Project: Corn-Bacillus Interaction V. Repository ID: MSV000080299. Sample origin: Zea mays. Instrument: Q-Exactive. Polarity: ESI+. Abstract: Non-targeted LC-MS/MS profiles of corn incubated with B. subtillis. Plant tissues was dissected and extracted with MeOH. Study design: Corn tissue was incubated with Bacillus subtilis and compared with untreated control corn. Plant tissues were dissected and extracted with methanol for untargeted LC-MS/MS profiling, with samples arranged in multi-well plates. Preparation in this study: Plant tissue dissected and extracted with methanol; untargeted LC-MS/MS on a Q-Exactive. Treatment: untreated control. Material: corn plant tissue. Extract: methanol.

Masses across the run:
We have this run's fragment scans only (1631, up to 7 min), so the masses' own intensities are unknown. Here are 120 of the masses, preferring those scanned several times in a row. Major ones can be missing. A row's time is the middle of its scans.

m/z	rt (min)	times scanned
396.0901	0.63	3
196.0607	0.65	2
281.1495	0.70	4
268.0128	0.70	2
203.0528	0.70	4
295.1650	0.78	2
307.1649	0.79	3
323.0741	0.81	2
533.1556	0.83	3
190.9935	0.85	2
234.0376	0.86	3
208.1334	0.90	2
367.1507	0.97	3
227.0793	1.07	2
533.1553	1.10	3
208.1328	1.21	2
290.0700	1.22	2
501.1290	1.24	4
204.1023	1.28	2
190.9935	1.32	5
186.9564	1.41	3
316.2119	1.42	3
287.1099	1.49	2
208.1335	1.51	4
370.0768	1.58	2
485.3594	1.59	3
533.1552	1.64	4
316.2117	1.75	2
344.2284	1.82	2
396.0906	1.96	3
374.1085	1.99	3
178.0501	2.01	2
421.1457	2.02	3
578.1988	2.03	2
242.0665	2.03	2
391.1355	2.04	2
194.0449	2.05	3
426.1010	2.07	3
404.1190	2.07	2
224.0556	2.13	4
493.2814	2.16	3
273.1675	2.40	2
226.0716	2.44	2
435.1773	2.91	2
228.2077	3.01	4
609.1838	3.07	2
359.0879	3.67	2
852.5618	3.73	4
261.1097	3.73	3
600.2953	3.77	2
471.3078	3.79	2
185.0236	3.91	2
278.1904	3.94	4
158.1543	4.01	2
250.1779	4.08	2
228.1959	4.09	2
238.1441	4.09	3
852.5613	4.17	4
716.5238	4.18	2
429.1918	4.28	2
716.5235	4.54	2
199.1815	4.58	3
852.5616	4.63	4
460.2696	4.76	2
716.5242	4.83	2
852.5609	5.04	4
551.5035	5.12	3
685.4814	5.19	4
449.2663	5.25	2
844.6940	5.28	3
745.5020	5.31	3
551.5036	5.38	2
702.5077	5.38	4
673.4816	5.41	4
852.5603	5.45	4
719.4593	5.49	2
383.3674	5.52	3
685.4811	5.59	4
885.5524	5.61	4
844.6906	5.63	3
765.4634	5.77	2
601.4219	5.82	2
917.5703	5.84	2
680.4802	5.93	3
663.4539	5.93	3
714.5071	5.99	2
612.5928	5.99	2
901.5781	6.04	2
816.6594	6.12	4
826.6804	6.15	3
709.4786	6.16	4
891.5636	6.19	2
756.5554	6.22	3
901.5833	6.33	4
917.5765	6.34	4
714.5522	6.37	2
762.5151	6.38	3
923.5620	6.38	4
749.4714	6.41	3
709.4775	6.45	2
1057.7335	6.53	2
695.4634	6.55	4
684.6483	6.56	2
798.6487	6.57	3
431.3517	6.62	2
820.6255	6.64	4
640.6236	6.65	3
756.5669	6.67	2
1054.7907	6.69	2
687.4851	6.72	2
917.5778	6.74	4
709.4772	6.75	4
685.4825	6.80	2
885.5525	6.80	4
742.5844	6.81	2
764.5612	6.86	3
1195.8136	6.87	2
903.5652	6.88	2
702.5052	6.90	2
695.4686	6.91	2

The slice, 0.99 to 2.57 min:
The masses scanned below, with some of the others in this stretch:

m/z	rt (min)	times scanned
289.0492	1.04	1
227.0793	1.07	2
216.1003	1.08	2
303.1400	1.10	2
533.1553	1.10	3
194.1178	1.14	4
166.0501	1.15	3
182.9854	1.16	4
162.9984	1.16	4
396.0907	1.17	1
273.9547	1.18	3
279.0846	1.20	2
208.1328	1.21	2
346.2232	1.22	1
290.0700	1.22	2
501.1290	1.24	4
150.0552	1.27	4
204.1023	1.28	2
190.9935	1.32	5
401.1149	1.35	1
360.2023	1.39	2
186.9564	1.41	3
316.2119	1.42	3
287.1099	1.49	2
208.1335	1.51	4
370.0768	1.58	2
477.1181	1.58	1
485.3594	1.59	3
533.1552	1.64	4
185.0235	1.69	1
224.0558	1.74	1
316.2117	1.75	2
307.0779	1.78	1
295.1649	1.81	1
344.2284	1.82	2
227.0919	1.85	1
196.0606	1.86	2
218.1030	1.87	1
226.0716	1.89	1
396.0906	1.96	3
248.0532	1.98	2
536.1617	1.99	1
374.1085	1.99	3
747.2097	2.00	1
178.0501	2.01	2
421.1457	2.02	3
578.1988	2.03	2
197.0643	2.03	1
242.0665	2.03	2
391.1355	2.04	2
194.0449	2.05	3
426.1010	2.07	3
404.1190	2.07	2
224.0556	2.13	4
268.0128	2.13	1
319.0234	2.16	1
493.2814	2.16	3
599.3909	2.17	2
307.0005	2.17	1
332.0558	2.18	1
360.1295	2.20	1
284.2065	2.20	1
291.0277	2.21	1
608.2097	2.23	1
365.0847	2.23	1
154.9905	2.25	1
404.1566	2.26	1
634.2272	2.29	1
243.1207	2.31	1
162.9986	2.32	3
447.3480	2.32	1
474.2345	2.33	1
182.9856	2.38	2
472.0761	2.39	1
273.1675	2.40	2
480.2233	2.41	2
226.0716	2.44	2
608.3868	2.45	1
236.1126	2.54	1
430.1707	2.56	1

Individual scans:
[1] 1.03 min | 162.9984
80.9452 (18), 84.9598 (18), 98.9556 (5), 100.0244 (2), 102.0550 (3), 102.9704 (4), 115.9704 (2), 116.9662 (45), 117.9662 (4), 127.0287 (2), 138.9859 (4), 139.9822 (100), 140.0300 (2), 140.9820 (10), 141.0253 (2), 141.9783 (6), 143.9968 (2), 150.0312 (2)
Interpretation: Likely inorganic or metal-containing ion.

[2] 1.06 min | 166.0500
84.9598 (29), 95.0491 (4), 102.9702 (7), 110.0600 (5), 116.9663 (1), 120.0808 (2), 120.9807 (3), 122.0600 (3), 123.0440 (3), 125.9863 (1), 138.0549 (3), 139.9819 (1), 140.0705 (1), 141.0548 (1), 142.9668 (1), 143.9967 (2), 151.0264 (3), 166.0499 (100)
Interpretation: Likely calcium adduct ion: CaC2H12N3O3+.

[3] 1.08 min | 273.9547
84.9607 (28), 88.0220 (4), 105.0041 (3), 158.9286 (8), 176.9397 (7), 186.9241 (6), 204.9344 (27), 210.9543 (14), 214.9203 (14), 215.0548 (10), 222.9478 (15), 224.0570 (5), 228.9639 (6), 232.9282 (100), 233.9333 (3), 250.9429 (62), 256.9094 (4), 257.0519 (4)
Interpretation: Likely inorganic or metal-containing ion.

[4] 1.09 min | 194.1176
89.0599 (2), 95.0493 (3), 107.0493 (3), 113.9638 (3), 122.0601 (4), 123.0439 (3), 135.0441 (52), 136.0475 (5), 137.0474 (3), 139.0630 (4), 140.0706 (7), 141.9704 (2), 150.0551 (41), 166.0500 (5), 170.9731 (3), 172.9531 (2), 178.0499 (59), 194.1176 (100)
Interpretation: Composition C11H16NO2+; not identified further.
Peak formulas, by exact mass: m/z 194.1176 precursor; m/z 150.0551 C8H8NO2+ loss of C3H8; m/z 140.0706 C7H10NO2+ loss of C4H6; m/z 135.0441 C8H7O2+ loss of C3H9N; m/z 123.0439 C7H7O2+ loss of C4H9N; m/z 122.0601 C7H8NO+ loss of C4H8O; m/z 107.0493 C7H7O+ loss of C4H9NO; m/z 95.0493 C6H7O+ loss of C5H9NO

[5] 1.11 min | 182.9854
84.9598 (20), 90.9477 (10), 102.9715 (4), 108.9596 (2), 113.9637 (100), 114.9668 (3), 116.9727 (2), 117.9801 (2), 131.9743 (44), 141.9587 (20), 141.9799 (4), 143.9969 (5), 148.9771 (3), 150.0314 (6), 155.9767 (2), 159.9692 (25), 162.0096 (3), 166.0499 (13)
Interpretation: Likely inorganic or metal-containing ion.

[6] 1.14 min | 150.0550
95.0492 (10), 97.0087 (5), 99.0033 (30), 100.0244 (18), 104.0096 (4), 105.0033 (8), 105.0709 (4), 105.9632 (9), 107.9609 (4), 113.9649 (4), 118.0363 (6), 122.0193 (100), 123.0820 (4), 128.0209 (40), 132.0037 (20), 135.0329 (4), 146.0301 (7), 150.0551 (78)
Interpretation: Tentative composition C8H8NO2+. This scan alone may not settle the call. Some main peaks are unassigned, so the spectrum may be mixed.

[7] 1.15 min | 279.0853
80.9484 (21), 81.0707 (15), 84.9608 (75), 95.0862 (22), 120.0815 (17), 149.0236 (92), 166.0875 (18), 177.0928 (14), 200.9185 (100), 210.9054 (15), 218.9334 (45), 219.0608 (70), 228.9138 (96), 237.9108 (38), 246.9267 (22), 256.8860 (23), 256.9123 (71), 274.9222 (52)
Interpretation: By mass alone: 120.0815 C8H10N+, 95.0862 C7H11+, 81.0707 C6H9+. Possible markers: 120.0815 (phenylalanine immonium). Formula: undetermined. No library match.

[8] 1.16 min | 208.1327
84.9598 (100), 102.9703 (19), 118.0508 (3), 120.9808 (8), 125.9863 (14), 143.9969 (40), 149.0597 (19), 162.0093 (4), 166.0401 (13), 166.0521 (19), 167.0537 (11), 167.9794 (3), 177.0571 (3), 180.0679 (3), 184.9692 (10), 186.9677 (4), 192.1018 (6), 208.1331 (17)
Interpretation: Tentative composition C12H18NO2+. Some main peaks are unassigned, so the spectrum may be mixed.

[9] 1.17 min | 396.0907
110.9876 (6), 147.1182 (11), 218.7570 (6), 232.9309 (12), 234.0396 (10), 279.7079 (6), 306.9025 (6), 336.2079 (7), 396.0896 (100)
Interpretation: Tentative composition C15H19NNaO10+. This scan alone may not settle the call.

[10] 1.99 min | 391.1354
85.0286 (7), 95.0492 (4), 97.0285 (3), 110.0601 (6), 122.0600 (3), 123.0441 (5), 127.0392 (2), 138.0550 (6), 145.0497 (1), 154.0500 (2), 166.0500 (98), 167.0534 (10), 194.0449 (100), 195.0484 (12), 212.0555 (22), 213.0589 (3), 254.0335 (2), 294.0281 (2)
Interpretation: [M+NH4]+ of C15H19NO10: DIMBOA + O-Hex, COc1ccc2c(c1)OC(OC1OC(CO)C(O)C(O)C1O)C(=O)N2O, or an isomer much like it. Likely class: Organooxygen compounds.
Peak formulas, by exact mass: m/z 212.0555 C9H10NO5+ loss of C6H13NO5; m/z 194.0449 C9H8NO4+ loss of C6H15NO6; m/z 166.0500 C8H8NO3+; m/z 138.0550 C7H8NO2+; m/z 123.0441 C7H7O2+; m/z 110.0601 C6H8NO+; m/z 85.0286 C4H5O2+

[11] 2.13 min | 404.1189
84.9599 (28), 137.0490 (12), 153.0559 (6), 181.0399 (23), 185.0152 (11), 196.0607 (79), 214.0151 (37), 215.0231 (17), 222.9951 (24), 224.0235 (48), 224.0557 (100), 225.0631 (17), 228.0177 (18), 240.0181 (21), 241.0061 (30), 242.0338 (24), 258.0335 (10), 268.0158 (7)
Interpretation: [M+H]+ of C16H21NO11; a weak lead is COc1ccc2c(c1OC)OC(OC1OC(CO)C(O)C(O)C1O)C(=O)N2O or something close to it. Likely class: Organooxygen compounds. This scan alone may not settle the call.
Peak formulas, by exact mass: m/z 225.0631 C10H11NO5+•; m/z 224.0557 C10H10NO5+ loss of C6H12O6; m/z 222.9951 C5H5NO9+•; m/z 196.0607 C9H10NO4+

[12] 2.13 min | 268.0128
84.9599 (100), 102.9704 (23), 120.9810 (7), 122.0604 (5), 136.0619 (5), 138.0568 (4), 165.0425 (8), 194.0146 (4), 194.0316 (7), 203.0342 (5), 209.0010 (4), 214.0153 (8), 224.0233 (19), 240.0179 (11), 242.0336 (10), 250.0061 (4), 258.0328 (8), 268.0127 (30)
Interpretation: Likely inorganic or metal-containing ion. This scan alone may not settle the call.

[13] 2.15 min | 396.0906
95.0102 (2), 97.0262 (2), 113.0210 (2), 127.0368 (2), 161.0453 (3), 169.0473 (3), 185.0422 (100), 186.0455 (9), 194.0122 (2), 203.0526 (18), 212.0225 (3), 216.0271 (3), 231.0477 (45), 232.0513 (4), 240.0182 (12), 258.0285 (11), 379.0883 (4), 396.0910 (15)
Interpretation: Elutes with scan 10, and together they fit one molecule, C15H19NO10, as [M+NH4]+ there and [M+Na]+ here. [M+Na]+ of C15H19NO10; probably DIMBOA + O-Hex, COc1ccc2c(c1)OC(OC1OC(CO)C(O)C(O)C1O)C(=O)N2O or a near isomer.
Peak formulas, by exact mass: m/z 396.0910 precursor; m/z 231.0477 C7H12NaO7+ loss of C8H7NO3; m/z 203.0526 C6H12NaO6+ loss of C9H7NO4; m/z 185.0422 C6H10NaO5+

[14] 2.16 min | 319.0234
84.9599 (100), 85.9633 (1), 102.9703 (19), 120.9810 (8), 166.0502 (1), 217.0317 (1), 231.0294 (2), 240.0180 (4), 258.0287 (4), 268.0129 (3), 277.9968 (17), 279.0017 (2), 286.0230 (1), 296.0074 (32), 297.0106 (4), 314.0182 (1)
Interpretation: Likely calcium adduct ion: CaC12H11N2O6+.

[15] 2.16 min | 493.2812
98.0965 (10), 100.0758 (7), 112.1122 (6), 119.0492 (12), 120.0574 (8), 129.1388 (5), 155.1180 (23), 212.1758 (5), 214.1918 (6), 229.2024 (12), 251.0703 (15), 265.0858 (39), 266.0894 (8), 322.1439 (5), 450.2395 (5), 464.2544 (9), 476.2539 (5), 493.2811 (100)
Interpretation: [M+H]+ of C28H36N4O4; a weak lead is O=C1C2c3cc(ccc3OC2c2ccc(O)cc2)C2CC(O)=NCCCN1CCCCNCCCN2 or something close to it. Likely class: 2-arylbenzofuran flavonoids.
Peak formulas, by exact mass: m/z 493.2811 precursor; m/z 476.2539 C28H34N3O4+ loss of NH3; m/z 464.2544 C27H34N3O4+ loss of CH3N; m/z 450.2395 C26H32N3O4+ loss of C2H5N; m/z 322.1439 C20H20NO3+ loss of C8H17N3O; m/z 265.0858 C17H13O3+; m/z 251.0703 C16H11O3+; m/z 229.2024 C11H25N4O+; m/z 214.1918 C11H24N3O+; m/z 212.1758 C11H22N3O+; m/z 155.1180 C8H15N2O+; m/z 129.1388 C7H17N2+; m/z 120.0574 C8H8O+•; m/z 119.0492 C8H7O+; m/z 112.1122 C7H14N+; m/z 100.0758 C5H10NO+; m/z 98.0965 C6H12N+
Candidates for C28H36N4O4 [M+H]+, with the chance of each: O=C1C2c3cc(ccc3OC2c2ccc(O)cc2)C2CC(O)=NCCCN1CCCCNCCCN2: 0.35; O=C1CC2NCCCNCCCCN(CCCN1)C(=O)C=Cc1ccc(O)c(c1)Oc1ccc2cc1: 0.12; O=C1CC2NCCCNCCCCN(CCCN1)C(=O)C1c3c(cccc32)OC1c1ccc(O)cc1: 0.11; O=C1CC2NCCCCNCCCN(CCCN1)C(=O)C1c3cc2ccc3OC1c1ccc(O)cc1: 0.06; not listed: 0.36

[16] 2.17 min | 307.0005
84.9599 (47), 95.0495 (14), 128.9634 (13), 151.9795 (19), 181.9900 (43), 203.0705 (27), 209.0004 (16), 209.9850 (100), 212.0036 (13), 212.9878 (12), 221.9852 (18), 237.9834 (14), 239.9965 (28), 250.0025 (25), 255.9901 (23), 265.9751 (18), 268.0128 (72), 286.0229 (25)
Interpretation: Likely iron adduct ion: FeC11H11N2O5+. This scan alone may not settle the call.

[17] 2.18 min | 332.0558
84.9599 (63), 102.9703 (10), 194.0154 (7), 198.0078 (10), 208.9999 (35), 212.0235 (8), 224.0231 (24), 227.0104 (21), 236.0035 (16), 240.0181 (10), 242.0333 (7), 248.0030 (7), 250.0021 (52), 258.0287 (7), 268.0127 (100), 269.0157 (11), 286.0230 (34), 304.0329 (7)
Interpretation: Likely metal adduct ion.

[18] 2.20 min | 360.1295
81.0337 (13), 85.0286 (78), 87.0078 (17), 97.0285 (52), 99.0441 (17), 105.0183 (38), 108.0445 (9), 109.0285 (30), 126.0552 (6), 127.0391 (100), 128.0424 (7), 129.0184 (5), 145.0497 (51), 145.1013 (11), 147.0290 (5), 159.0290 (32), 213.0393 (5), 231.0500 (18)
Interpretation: [M+NH4]+ of C15H18O9; probably O=C(O)CC(=O)OCC1OC(Oc2ccccc2)C(O)C(O)C1O or a near isomer.
Peak formulas, by exact mass: m/z 231.0500 C9H11O7+ loss of C6H11NO2; m/z 213.0393 C9H9O6+ loss of C6H13NO3; m/z 159.0290 C6H7O5+; m/z 147.0290 C5H7O5+; m/z 145.1013 C11H13+; m/z 145.0497 C6H9O4+; m/z 129.0184 C5H5O4+; m/z 127.0391 C6H7O3+; m/z 109.0285 C6H5O2+; m/z 105.0183 C3H5O4+; m/z 99.0441 C5H7O2+; m/z 97.0285 C5H5O2+; m/z 87.0078 C3H3O3+; m/z 85.0286 C4H5O2+; m/z 81.0337 C5H5O+

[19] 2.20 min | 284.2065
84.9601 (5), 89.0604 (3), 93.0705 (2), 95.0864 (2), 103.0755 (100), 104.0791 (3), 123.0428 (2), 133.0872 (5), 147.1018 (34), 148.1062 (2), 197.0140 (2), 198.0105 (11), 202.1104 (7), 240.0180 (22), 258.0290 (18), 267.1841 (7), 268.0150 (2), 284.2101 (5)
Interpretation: [M+NH4]+ of C12H26O6; best candidate, uncertain: 2,5,8,11,14,17-Hexaoxaoctadecane, COCCOCCOCCOCCOCCOC. This scan alone may not settle the call.
Peak formulas, by exact mass: m/z 284.2101 precursor; m/z 147.1018 C7H15O3+; m/z 103.0755 C5H11O2+
Candidates for C12H26O6 [M+NH4]+, with the chance of each: 2,5,8,11,14,17-Hexaoxaoctadecane, COCCOCCOCCOCCOCCOC: 0.70; not listed: 0.30

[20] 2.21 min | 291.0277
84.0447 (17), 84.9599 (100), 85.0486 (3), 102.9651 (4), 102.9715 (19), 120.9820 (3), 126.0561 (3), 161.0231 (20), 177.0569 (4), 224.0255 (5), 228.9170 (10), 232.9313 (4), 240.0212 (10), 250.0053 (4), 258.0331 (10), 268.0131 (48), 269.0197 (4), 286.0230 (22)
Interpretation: Likely calcium adduct ion: CaC11H11N2O5+.

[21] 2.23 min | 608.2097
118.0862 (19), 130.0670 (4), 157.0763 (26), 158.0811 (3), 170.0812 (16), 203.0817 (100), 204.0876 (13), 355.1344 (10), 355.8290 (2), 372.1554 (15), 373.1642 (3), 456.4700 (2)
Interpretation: By mass alone: 157.0763 C10H9N2+, 118.0862 C5H12NO2+. Formula candidates: C27H34N3O13+, score 0.21. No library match.

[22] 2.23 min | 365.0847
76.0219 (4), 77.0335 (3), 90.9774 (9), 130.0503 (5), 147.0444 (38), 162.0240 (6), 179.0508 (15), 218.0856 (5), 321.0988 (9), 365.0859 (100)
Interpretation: Elutes with scan 18, and together they fit one molecule, C15H18O9, as [M+NH4]+ there and [M+Na]+ here. The ion is then C15H18NaO9+.

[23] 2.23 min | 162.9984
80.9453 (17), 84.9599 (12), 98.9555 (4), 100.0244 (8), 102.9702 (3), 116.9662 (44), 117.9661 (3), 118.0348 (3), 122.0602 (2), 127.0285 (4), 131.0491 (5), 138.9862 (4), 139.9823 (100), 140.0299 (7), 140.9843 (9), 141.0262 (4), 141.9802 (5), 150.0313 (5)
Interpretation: Likely inorganic or metal-containing ion.

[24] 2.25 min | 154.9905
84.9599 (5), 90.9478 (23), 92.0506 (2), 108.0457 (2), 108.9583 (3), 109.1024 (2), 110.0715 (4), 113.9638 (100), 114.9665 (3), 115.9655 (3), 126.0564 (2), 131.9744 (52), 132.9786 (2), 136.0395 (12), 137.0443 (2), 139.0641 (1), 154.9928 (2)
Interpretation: Likely inorganic or metal-containing ion.

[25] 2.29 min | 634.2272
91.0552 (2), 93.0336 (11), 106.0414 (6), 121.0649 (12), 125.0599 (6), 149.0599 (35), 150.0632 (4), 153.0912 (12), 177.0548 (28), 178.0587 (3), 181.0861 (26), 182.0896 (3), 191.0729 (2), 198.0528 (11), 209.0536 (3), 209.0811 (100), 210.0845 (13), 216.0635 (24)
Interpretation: By mass alone: 125.0599 C7H9O2+, 93.0336 C6H5O+. Formula: undetermined. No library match.

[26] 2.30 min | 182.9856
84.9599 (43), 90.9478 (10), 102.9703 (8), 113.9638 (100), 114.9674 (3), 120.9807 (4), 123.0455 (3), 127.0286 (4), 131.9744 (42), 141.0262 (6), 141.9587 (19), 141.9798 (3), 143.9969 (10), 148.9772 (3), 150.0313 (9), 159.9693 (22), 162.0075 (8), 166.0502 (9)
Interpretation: Likely inorganic or metal-containing ion.

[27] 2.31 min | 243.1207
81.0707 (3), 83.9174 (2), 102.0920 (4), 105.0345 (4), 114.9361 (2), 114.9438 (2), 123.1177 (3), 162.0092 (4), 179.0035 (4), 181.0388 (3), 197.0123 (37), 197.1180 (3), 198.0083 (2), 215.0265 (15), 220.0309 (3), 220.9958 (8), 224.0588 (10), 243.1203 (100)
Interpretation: By mass alone: 102.0920 C5H12NO+, 81.0707 C6H9+. Formula: undetermined. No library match.

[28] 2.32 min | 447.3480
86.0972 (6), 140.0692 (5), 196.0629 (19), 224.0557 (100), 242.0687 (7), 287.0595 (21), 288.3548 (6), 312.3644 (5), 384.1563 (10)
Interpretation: Tentative composition C28H47O4+. This scan alone may not settle the call. Some main peaks are unassigned, so the spectrum may be mixed.

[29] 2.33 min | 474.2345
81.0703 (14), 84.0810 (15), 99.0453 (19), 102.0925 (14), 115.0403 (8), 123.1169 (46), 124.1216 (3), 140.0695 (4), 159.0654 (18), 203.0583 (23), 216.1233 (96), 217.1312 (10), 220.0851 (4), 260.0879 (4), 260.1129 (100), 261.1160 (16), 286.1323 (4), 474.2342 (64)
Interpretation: Tentative composition C22H36NO10+.
Peak formulas, by exact mass: m/z 474.2342 precursor; m/z 260.1129 C11H18NO6+; m/z 216.1233 C10H18NO4+; m/z 203.0583 C11H9NO3+•; m/z 159.0654 C7H11O4+; m/z 123.1169 C9H15+; m/z 84.0810 C5H10N+; m/z 81.0703 C6H9+

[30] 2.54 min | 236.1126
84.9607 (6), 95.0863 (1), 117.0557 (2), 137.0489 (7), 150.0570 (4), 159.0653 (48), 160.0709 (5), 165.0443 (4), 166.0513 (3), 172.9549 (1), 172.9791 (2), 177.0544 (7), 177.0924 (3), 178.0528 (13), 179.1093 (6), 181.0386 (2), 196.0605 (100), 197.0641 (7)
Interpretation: Tentative composition C9H18NO6+. Another ion of the same compound would help confirm this. Some main peaks are unassigned, so the spectrum may be mixed.

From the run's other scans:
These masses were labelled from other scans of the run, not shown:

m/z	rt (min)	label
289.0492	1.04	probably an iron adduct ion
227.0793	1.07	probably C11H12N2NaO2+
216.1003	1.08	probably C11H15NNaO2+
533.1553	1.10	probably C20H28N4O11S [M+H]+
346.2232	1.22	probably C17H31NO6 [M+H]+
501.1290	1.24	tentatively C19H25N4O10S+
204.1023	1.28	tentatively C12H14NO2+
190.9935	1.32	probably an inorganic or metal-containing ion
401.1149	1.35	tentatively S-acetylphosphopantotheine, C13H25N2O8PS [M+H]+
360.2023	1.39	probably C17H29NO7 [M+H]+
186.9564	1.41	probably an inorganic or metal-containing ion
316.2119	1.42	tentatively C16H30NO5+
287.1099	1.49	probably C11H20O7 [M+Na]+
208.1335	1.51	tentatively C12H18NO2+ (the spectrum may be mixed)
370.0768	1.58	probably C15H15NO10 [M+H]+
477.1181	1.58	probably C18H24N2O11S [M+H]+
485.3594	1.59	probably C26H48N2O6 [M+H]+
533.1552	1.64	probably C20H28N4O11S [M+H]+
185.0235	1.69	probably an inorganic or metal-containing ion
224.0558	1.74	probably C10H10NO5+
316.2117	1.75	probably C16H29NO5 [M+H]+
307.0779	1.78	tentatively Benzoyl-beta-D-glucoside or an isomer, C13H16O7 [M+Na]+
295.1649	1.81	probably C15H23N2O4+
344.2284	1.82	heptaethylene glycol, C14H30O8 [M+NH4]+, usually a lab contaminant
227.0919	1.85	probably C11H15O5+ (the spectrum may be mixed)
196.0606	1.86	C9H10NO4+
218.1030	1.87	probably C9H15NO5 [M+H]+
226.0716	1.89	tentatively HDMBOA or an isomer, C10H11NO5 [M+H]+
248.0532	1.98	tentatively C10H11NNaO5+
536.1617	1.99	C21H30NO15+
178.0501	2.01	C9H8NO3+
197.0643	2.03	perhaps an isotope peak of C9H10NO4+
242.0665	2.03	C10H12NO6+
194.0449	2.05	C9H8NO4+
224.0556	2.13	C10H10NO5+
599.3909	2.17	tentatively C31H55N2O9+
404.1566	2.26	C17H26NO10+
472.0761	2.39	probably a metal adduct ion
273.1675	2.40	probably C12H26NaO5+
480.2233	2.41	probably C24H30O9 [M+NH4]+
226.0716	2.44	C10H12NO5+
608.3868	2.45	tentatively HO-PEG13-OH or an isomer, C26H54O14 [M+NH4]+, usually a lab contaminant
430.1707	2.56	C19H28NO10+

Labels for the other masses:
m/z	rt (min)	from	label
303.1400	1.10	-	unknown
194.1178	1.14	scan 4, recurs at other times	C11H16NO2+ (perhaps background, or a peak's tail)
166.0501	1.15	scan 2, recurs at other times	probably a calcium adduct ion (perhaps background, or a peak's tail)
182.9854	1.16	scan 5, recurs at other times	probably an inorganic or metal-containing ion (perhaps background, or a peak's tail)
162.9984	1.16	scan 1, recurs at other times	probably an inorganic or metal-containing ion (perhaps background, or a peak's tail)
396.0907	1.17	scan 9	tentatively C15H19NNaO10+
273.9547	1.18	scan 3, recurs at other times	probably an inorganic or metal-containing ion (perhaps background, or a peak's tail)
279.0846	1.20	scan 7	unknown
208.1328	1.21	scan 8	tentatively C12H18NO2+ (the spectrum may be mixed)
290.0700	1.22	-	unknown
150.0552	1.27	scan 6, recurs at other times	tentatively C8H8NO2+ (the spectrum may be mixed) (perhaps background, or a peak's tail)
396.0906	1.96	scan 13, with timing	probably [M+Na]+ of the molecule that gives 391.1355 (DIMBOA + O-Hex or an isomer)
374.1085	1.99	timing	probably [M+H]+ of the molecule that gives 391.1355 (DIMBOA + O-Hex or an isomer)
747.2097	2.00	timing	probably [2M+H]+ of the molecule that gives 391.1355 (DIMBOA + O-Hex or an isomer)
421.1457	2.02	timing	probably [M+NH4]+ of the molecule that gives 404.1190 (C16H21NO11)
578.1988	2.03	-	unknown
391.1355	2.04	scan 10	DIMBOA + O-Hex or an isomer, C15H19NO10 [M+NH4]+
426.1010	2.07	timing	probably [M+Na]+ of the molecule that gives 404.1190 (C16H21NO11)
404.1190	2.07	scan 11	tentatively COc1ccc2c(c1OC)OC(OC1OC(CO)C(O)C(O)C1O)C(=O)N2O or an isomer, C16H21NO11 [M+H]+
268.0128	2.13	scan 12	probably an inorganic or metal-containing ion
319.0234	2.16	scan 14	probably a calcium adduct ion
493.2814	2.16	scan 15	tentatively O=C1C2c3cc(ccc3OC2c2ccc(O)cc2)C2CC(O)=NCCCN1CCCCNCCCN2 or an isomer, C28H36N4O4 [M+H]+
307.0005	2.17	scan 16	probably an iron adduct ion
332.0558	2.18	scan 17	probably a metal adduct ion
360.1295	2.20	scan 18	likely O=C(O)CC(=O)OCC1OC(Oc2ccccc2)C(O)C(O)C1O or an isomer, C15H18O9 [M+NH4]+
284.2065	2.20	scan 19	tentatively 2,5,8,11,14,17-Hexaoxaoctadecane, C12H26O6 [M+NH4]+, usually a lab contaminant
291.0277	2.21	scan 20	probably a calcium adduct ion
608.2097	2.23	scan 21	unknown
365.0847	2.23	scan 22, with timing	probably [M+Na]+ of the molecule that gives 360.1295 (likely O=C(O)CC(=O)OCC1OC(Oc2ccccc2)C(O)C(O)C1O or an isomer)
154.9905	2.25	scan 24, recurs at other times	probably an inorganic or metal-containing ion (perhaps background, or a peak's tail)
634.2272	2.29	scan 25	unknown
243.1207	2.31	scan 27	unknown
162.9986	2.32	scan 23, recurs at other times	probably an inorganic or metal-containing ion (perhaps background, or a peak's tail)
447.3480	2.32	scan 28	tentatively C28H47O4+ (the spectrum may be mixed)
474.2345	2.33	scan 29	tentatively C22H36NO10+
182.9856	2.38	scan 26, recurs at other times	probably an inorganic or metal-containing ion (perhaps background, or a peak's tail)
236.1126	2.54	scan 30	tentatively C9H18NO6+ (the spectrum may be mixed)

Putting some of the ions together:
- At 2.04 min, 4 masses probably come from one molecule, DIMBOA + O-Hex or an isomer (C15H19NO10): 391.1355 [M+NH4]+, 374.1085 [M+H]+, 396.0906 [M+Na]+ and 747.2097 [2M+H]+.
- At 2.07 min, 3 masses probably come from one molecule, tentatively COc1ccc2c(c1OC)OC(OC1OC(CO)C(O)C(O)C1O)C(=O)N2O or an isomer (C16H21NO11): 404.1190 [M+H]+, 426.1010 [M+Na]+ and 421.1457 [M+NH4]+.
- At 2.20 min, 2 masses probably come from one molecule, likely O=C(O)CC(=O)OCC1OC(Oc2ccccc2)C(O)C(O)C1O or an isomer (C15H18O9): 360.1295 [M+NH4]+ and 365.0847 [M+Na]+.